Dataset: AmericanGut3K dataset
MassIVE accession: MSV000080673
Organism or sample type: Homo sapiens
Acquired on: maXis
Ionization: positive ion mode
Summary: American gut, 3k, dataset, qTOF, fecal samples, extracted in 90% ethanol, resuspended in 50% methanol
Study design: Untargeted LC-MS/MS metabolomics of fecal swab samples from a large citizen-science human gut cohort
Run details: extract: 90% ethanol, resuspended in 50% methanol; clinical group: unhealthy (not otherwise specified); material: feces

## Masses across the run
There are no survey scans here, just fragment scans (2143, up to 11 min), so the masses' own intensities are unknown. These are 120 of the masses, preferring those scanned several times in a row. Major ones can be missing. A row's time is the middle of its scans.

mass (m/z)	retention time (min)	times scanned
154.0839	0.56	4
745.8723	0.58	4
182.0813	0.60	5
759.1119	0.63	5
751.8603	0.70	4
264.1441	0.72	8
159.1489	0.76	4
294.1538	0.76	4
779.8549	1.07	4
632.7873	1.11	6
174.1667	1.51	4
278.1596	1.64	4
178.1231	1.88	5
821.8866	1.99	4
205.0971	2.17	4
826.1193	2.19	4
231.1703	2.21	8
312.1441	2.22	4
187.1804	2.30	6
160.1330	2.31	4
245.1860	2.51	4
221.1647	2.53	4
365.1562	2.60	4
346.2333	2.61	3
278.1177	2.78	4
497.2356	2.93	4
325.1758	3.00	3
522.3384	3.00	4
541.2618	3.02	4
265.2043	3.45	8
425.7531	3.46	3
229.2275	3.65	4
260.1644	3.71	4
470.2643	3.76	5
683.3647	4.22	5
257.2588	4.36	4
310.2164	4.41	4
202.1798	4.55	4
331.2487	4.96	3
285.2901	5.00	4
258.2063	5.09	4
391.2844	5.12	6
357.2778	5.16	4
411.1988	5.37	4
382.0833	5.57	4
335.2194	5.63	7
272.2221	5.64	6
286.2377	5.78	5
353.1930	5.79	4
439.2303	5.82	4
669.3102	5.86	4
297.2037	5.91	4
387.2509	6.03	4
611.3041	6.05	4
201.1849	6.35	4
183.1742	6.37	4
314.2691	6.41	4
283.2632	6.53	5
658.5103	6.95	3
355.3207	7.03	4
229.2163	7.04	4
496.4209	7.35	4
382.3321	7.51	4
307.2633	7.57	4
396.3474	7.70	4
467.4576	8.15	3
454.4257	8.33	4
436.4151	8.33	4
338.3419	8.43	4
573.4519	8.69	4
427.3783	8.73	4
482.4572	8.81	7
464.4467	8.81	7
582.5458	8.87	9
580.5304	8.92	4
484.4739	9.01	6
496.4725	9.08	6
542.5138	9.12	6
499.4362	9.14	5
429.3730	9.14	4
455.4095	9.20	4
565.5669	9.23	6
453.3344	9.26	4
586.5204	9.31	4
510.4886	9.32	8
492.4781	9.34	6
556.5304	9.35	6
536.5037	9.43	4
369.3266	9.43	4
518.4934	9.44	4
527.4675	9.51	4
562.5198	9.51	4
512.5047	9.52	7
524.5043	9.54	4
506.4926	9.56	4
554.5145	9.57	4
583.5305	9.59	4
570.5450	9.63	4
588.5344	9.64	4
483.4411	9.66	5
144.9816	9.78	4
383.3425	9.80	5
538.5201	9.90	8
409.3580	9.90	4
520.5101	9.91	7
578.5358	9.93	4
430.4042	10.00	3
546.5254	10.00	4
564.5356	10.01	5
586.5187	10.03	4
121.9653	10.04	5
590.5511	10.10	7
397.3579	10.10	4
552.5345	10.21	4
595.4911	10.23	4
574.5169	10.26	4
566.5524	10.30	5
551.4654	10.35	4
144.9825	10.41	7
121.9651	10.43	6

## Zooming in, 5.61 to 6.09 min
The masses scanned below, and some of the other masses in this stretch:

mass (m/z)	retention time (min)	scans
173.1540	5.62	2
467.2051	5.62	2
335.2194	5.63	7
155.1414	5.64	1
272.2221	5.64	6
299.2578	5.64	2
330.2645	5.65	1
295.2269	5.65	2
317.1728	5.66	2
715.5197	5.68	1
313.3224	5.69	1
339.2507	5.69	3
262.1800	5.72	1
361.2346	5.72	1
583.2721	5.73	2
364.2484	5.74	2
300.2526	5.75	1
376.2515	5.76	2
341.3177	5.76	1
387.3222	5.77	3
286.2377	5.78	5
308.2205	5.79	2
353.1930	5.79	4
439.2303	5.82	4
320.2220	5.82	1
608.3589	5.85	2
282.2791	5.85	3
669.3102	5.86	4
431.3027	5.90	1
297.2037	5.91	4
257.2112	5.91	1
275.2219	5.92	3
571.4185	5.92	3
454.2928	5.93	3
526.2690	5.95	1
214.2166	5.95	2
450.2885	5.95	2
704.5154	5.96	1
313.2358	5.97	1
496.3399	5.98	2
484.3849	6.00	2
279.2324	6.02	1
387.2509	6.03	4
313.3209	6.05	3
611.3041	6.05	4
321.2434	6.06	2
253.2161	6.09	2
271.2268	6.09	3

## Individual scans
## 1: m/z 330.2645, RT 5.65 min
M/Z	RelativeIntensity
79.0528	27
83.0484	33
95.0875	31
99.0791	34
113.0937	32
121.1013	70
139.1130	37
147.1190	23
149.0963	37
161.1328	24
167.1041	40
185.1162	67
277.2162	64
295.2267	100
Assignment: Ion C18H36NO4+, likely [M+NH4]+ of C18H32O4; structure open. A better scan would help confirm this. (p = 0.82).
Annotated peaks:
  295.2267: C18H31O3+ (loss of H2O + NH3)
  277.2162: C18H29O2+ (loss of 2 H2O + NH3)
  185.1162: C10H17O3+
  161.1328: C12H17+
  149.0963: C10H13O+
  121.1013: C9H13+
  83.0484: C5H7O+
Structure candidates for C18H32O4 [M+NH4]+, most likely first:
  CCCCCC1OC1CC1OC1CCCCCCCC(=O)O (19%)
  other (81%)

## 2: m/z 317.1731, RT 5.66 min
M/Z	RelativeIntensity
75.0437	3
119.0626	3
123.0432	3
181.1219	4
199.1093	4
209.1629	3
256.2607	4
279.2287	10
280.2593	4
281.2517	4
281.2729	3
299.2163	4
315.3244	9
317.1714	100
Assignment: Small ions: 75.0437 C3H7O2+.

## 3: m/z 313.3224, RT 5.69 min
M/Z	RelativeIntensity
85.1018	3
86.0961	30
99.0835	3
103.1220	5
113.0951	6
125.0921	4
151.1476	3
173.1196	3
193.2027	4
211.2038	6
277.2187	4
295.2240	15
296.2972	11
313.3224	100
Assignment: Small ions: 86.0961 C5H12N+. Commonly read as 86.0961 (leucine or isoleucine immonium), though other structures fit.

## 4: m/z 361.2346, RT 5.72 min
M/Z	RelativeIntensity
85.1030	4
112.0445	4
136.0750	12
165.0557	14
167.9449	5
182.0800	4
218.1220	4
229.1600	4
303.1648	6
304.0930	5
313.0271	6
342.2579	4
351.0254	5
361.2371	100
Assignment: Small ions: 136.0750 C8H10NO+. Commonly read as 136.0750 (tyrosine immonium), though other structures fit.

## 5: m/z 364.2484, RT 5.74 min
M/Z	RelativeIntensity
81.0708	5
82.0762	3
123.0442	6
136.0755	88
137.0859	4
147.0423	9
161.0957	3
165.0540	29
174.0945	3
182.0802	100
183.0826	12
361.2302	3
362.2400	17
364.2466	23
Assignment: [M+H]+ of C21H33NO4; probably N-Dodecanoyl-Tyrosine, CCCCCCCCCCCC(=O)NC(Cc1ccc(O)cc1)C(=O)O or a near isomer. (p = 0.81). Class: Carboxylic acids and derivatives.
Annotated peaks:
  364.2466: precursor
  182.0802: C9H12NO3+
  165.0540: C9H9O3+
  136.0755: C8H10NO+
  123.0442: C7H7O2+

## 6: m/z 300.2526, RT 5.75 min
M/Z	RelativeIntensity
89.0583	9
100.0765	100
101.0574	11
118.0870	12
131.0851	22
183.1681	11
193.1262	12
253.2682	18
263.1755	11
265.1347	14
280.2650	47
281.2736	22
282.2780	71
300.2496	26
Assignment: Composition C17H34NO3+; not identified further. A better scan would help confirm this.

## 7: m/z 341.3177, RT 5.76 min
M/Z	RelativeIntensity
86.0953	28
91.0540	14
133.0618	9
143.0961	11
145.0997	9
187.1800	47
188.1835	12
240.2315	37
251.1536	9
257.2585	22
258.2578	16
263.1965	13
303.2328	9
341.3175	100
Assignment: Small ions: 91.0540 C7H7+. Commonly read as 91.0540 (benzyl or tropylium), though other structures fit.

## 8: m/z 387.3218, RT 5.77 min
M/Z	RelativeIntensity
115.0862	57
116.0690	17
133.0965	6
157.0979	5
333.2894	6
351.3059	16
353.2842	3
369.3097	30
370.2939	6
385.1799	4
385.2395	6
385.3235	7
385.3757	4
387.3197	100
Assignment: Ion C21H43N2O4+, likely [M+H]+ of C21H42N2O4; structure open. A better scan would help confirm this. (p = 0.73).
Annotated peaks:
  387.3197: precursor
  370.2939: C21H40NO4+ (loss of NH3)
  369.3097: C21H41N2O3+ (loss of H2O)
  333.2894: C21H37N2O+ (loss of 3 H2O)
  133.0965: C5H13N2O2+
  115.0862: C5H11N2O+

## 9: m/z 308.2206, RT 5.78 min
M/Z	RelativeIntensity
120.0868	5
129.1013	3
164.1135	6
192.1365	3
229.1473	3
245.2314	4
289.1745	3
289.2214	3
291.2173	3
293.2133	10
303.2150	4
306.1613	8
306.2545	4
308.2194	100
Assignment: Composition C18H30NO3+; not identified further. A better scan would help confirm this.

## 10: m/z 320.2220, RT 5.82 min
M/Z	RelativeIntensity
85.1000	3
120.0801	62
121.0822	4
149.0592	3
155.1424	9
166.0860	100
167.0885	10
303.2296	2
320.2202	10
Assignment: C19H29NO3, seen as [M+H]+. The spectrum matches Phe-C10:0, C(c1ccccc1)C(NC(=O)CCCCCCCCC)C(=O)O (MSI level 2).
Annotated peaks:
  320.2202: precursor
  166.0860: C9H12NO2+ (piece *NC(Cc1ccccc1)C(=O)O)
  155.1424: C10H19O+ (piece *C(=O)CCCCCCCCC)
  149.0592: C9H9O2+ (piece *C(Cc1ccccc1)C(=O)O)
  120.0801: C8H10N+ phenylalanine immonium
  85.1000: C6H13+

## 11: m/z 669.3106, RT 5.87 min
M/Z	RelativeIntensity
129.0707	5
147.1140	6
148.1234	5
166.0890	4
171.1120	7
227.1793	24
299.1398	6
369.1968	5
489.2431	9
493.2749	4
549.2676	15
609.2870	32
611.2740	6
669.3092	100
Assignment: Ion formula probably C31H50NaO14+. A better scan would help confirm this. (p = 0.80).
Annotated peaks:
  669.3092: precursor
  609.2870: C29H46NaO12+ (loss of C2H4O2)
  549.2676: C29H41O10+
  493.2749: C25H42NaO8+
  489.2431: C25H38NaO8+
  227.1793: C17H23+
  148.1234: C11H16+•

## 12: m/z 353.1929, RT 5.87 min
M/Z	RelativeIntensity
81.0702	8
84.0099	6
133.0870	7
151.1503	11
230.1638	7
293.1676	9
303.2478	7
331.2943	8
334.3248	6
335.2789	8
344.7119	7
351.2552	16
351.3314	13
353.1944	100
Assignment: No confident match or formula.

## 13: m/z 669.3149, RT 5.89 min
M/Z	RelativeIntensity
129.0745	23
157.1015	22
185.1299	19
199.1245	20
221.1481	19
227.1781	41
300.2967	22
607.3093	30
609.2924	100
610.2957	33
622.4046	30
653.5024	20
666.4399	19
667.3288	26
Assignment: Neutral losses: C2H4O2 to 609.2924.

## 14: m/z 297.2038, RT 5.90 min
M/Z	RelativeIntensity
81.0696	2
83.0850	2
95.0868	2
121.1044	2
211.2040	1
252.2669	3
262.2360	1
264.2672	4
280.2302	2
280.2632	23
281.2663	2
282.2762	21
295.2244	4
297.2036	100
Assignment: Composition C15H30NaO4+; not identified further. Possibly formed in the source.

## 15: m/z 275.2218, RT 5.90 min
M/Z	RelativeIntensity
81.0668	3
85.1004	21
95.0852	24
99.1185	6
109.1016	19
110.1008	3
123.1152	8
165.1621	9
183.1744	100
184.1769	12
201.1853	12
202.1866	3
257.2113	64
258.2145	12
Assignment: Lipid MG 12:0 (C15H30O4, [M+H]+); chains and positions are not fixed. (p = 0.91).
Annotated peaks:
  257.2113: C15H29O3+ (loss of H2O)
  201.1853: C12H25O2+ (loss of C3H6O2)
  183.1744: C12H23O+ (loss of C3H8O3)
  109.1016: C8H13+
  95.0852: C7H11+
  85.1004: C6H13+

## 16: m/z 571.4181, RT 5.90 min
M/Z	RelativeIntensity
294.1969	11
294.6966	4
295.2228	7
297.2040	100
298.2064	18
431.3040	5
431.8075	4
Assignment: Comes out with scan 15, and together they fit one molecule, C15H30O4, as [M+H]+ there and [2M+Na]+ here. The ion is then C30H60NaO8+.

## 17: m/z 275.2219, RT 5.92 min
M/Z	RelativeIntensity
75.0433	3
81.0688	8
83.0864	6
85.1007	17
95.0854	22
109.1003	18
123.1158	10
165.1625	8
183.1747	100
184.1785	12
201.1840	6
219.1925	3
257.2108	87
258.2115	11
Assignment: Lipid MG 12:0 (C15H30O4, [M+H]+); chains and positions are not fixed. (p = 0.91).
Annotated peaks:
  257.2108: C15H29O3+ (loss of H2O)
  201.1840: C12H25O2+ (loss of C3H6O2)
  183.1747: C12H23O+ (loss of C3H8O3)
  165.1625: C12H21+
  123.1158: C9H15+
  109.1003: C8H13+
  95.0854: C7H11+
  85.1007: C6H13+
  81.0688: C6H9+

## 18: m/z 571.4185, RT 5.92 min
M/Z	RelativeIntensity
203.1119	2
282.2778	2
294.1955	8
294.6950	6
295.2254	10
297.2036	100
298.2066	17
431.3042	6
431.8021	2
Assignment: Appears at about the same time as scan 15, and the two masses fit one molecule, C15H30O4, as [M+H]+ there and [2M+Na]+ here. The ion is then C30H60NaO8+.
Annotated peaks:
  297.2036: C15H30NaO4+
  295.2254: C18H31O3+

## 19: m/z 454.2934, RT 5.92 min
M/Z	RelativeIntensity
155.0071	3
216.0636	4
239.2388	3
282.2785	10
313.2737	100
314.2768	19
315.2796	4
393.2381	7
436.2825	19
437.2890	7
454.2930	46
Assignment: Fragments are those of a lysophosphatidylethanolamine. Mass fits LPE 16:0, C21H44NO7P, as [M+H]+.
Annotated peaks:
  454.2930: precursor
  393.2381: C19H38O6P+ (loss of C2H7NO)
  313.2737: C19H37O3+
  282.2785: C18H36NO+

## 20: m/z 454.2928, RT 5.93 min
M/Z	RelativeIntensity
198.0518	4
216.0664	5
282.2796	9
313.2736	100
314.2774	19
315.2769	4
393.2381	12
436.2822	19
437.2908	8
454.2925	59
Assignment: lysophosphatidylethanolamine; LPE 16:0; C21H44NO7P; [M+H]+. Branching and the place of the chain on the backbone are not determined.
Annotated peaks:
  454.2925: precursor
  436.2822: C21H43NO6P+ (loss of H2O)
  393.2381: C19H38O6P+ (loss of C2H7NO)
  313.2736: C19H37O3+

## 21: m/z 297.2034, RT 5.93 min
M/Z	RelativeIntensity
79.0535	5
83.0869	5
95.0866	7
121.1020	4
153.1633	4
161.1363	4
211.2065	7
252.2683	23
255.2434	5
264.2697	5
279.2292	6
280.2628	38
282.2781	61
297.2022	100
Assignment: Appears at about the same time as scan 15, and together they fit one molecule, C15H30O4, as [M+H]+ there and [M+Na]+ here. Going by this scan only: Small ions: 153.1633 C11H21+, 79.0535 C6H7+.

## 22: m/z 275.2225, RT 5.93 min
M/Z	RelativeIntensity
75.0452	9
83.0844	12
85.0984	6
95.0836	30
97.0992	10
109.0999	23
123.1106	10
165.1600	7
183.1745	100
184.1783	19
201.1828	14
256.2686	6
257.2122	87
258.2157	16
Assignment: Ion formula probably C15H31O4+. This ion alone may not settle the call.

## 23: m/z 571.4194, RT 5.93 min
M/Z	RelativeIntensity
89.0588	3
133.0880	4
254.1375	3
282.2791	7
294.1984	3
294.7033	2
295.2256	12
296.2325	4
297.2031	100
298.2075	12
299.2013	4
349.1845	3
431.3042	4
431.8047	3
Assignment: Appears at about the same time as scan 15, and together they fit one molecule, C15H30O4, as [M+H]+ there and [2M+Na]+ here. The ion is then C30H60NaO8+.
Annotated peaks:
  297.2031: C15H30NaO4+
  295.2256: C18H31O3+

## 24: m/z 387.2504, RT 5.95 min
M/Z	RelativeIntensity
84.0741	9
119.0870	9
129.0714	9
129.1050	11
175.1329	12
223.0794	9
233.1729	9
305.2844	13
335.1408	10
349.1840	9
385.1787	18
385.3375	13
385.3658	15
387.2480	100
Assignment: Ion formula probably C22H36NaO4+. This ion alone may not settle the call.

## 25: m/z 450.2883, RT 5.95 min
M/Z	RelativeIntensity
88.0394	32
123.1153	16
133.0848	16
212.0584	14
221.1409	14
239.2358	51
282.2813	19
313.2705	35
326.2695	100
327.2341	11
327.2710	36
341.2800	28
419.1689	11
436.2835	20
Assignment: Small ions: 88.0394 C3H6NO2+.

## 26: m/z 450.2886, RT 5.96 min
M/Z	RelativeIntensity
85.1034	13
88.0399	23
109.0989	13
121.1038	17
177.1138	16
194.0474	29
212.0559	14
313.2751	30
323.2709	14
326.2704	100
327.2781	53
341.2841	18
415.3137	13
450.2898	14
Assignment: Not annotated.

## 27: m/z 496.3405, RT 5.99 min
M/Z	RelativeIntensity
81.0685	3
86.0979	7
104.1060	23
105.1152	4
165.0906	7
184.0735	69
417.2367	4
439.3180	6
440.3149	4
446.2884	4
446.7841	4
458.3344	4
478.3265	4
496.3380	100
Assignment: lysophosphatidylcholine; LPC 16:0; C24H50NO7P; [M+H]+.
Annotated peaks:
  496.3380: precursor
  478.3265: C24H49NO6P+ (loss of H2O)
  439.3180: C22H48O6P+ (loss of C2H3NO)
  184.0735: C5H15NO4P+
  165.0906: C10H13O2+
  104.1060: C5H14NO+

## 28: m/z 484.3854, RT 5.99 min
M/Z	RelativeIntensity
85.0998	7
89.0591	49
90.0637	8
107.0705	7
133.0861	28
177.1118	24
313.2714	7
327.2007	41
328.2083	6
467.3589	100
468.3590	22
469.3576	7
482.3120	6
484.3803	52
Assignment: Ion formula probably C24H54NO8+. A better scan would help confirm this. (p = 0.66).
Annotated peaks:
  484.3803: precursor
  327.2007: C14H31O8+
  177.1118: C8H17O4+
  133.0861: C6H13O3+
  107.0705: C4H11O3+
  89.0591: C4H9O2+
Structure candidates for C24H50O8 [M+NH4]+, most likely first:
  CCCCCCCCCCOCCOCCOCCOCCOCCOCCOCCO (24%)
  other (76%)

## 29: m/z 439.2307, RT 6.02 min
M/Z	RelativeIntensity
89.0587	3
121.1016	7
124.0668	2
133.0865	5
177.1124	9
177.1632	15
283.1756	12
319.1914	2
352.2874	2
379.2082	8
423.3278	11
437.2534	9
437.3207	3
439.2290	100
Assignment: Ion C21H36NaO8+, likely [M+Na]+ of C21H36O8; structure open. (p = 0.77).
Annotated peaks:
  439.2290: precursor
  379.2082: C19H32NaO6+ (loss of C2H4O2)
  177.1632: C13H21+
  177.1124: C8H17O4+
  133.0865: C6H13O3+
  121.1016: C9H13+
  89.0587: C4H9O2+

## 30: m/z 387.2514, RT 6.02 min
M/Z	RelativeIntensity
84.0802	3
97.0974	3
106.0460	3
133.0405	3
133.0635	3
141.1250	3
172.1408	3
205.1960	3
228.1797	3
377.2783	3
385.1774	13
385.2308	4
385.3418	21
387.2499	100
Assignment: Small ions: 84.0802 C5H10N+.

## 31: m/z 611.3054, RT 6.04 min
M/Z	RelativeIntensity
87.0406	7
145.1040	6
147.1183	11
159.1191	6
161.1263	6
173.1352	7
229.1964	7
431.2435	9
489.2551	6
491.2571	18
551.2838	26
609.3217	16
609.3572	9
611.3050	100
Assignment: Ion formula probably C29H48NaO12+. A better scan would help confirm this.

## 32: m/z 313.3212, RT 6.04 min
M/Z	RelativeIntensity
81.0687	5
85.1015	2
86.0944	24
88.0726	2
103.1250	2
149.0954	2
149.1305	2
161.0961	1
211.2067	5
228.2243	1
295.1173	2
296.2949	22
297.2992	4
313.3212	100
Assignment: Neutral losses: NH3 to 296.2949.

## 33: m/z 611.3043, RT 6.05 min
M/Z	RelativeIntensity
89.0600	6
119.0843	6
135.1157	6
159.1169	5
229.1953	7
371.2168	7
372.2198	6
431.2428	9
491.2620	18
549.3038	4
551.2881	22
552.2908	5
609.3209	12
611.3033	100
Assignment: Ion formula probably C29H48NaO12+. A better scan would help confirm this.

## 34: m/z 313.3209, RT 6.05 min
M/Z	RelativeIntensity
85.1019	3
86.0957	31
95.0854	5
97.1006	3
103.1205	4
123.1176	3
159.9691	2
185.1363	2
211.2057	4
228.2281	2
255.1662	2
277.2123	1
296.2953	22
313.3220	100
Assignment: Ion formula probably C19H41N2O+. The call may need more than this one scan. (p = 0.66).
Annotated peaks:
  313.3220: precursor
  211.2057: C14H27O+
  97.1006: C7H13+
  95.0854: C7H11+
  86.0957: C5H12N+
  85.1019: C6H13+
Structure candidates for C19H40N2O [M+H]+, most likely first:
  N-[3-(dimethylamino)propyl]tetradecanamide, CCCCCCCCCCCCCC(=O)NCCCN(C)C (43%)
  other (57%)

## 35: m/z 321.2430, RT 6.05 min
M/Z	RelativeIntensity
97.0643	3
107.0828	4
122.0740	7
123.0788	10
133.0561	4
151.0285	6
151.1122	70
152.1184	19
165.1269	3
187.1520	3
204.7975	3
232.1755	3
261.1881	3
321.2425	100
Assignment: Composition C20H33O3+; not identified further. A better scan would help confirm this. (p = 0.97).
Annotated peaks:
  321.2425: precursor
  165.1269: C11H17O+
  151.1122: C10H15O+
  97.0643: C6H9O+

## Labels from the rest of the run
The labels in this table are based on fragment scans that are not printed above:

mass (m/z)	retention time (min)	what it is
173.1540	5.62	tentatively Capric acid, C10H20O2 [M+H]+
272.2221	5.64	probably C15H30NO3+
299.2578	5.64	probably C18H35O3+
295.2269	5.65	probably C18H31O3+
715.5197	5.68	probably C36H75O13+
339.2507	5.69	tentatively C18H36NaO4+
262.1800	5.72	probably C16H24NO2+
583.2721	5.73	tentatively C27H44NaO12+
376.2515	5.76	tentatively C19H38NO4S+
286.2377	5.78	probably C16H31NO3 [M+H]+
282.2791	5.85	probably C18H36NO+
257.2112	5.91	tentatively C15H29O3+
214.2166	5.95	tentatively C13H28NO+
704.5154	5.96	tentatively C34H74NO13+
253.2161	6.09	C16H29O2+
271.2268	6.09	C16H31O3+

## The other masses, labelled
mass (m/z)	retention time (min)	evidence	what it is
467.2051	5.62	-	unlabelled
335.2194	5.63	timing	probably [M+Na]+ of the molecule that gives 330.2645 (C18H32O4)
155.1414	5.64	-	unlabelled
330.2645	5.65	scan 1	probably C18H32O4 [M+NH4]+
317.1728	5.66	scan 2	unlabelled
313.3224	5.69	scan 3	unlabelled
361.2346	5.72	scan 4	unlabelled
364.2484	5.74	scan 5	likely N-Dodecanoyl-Tyrosine or an isomer, C21H33NO4 [M+H]+
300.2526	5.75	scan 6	probably C17H34NO3+
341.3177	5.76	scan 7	unlabelled
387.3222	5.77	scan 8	probably C21H42N2O4 [M+H]+
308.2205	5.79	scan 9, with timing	probably C18H30NO3+, though it may just be [M+Na]+ of the molecule that gives 286.2377 (C16H31NO3)
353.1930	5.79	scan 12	unlabelled
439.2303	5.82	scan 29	probably C21H36O8 [M+Na]+
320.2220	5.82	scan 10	putatively Phe-C10:0, C19H29NO3 [M+H]+
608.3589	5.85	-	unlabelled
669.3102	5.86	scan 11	tentatively C31H50NaO14+
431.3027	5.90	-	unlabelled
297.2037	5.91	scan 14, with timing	probably [M+Na]+ of the molecule that gives 275.2219 (MG 12:0)
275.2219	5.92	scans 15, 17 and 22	MG 12:0, C15H30O4 [M+H]+
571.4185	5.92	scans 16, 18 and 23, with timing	probably [2M+Na]+ of the molecule that gives 275.2219 (MG 12:0)
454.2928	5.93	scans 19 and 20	LPE 16:0, C21H44NO7P [M+H]+
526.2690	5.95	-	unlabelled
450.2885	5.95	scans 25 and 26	unlabelled
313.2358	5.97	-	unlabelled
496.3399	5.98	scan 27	LPC 16:0, C24H50NO7P [M+H]+
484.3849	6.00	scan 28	tentatively C24H54NO8+
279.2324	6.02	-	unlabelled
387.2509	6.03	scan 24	tentatively C22H36NaO4+
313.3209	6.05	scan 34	tentatively C19H41N2O+
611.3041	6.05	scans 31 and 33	tentatively C29H48NaO12+
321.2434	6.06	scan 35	probably C20H33O3+

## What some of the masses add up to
- At 5.65 min, 2 masses probably come from one molecule, C18H32O4: 330.2645 [M+NH4]+ and 335.2194 [M+Na]+.
- At 5.92 min, 3 masses probably come from one molecule, MG 12:0 (C15H30O4): 275.2219 [M+H]+, 297.2037 [M+Na]+ and 571.4185 [2M+Na]+.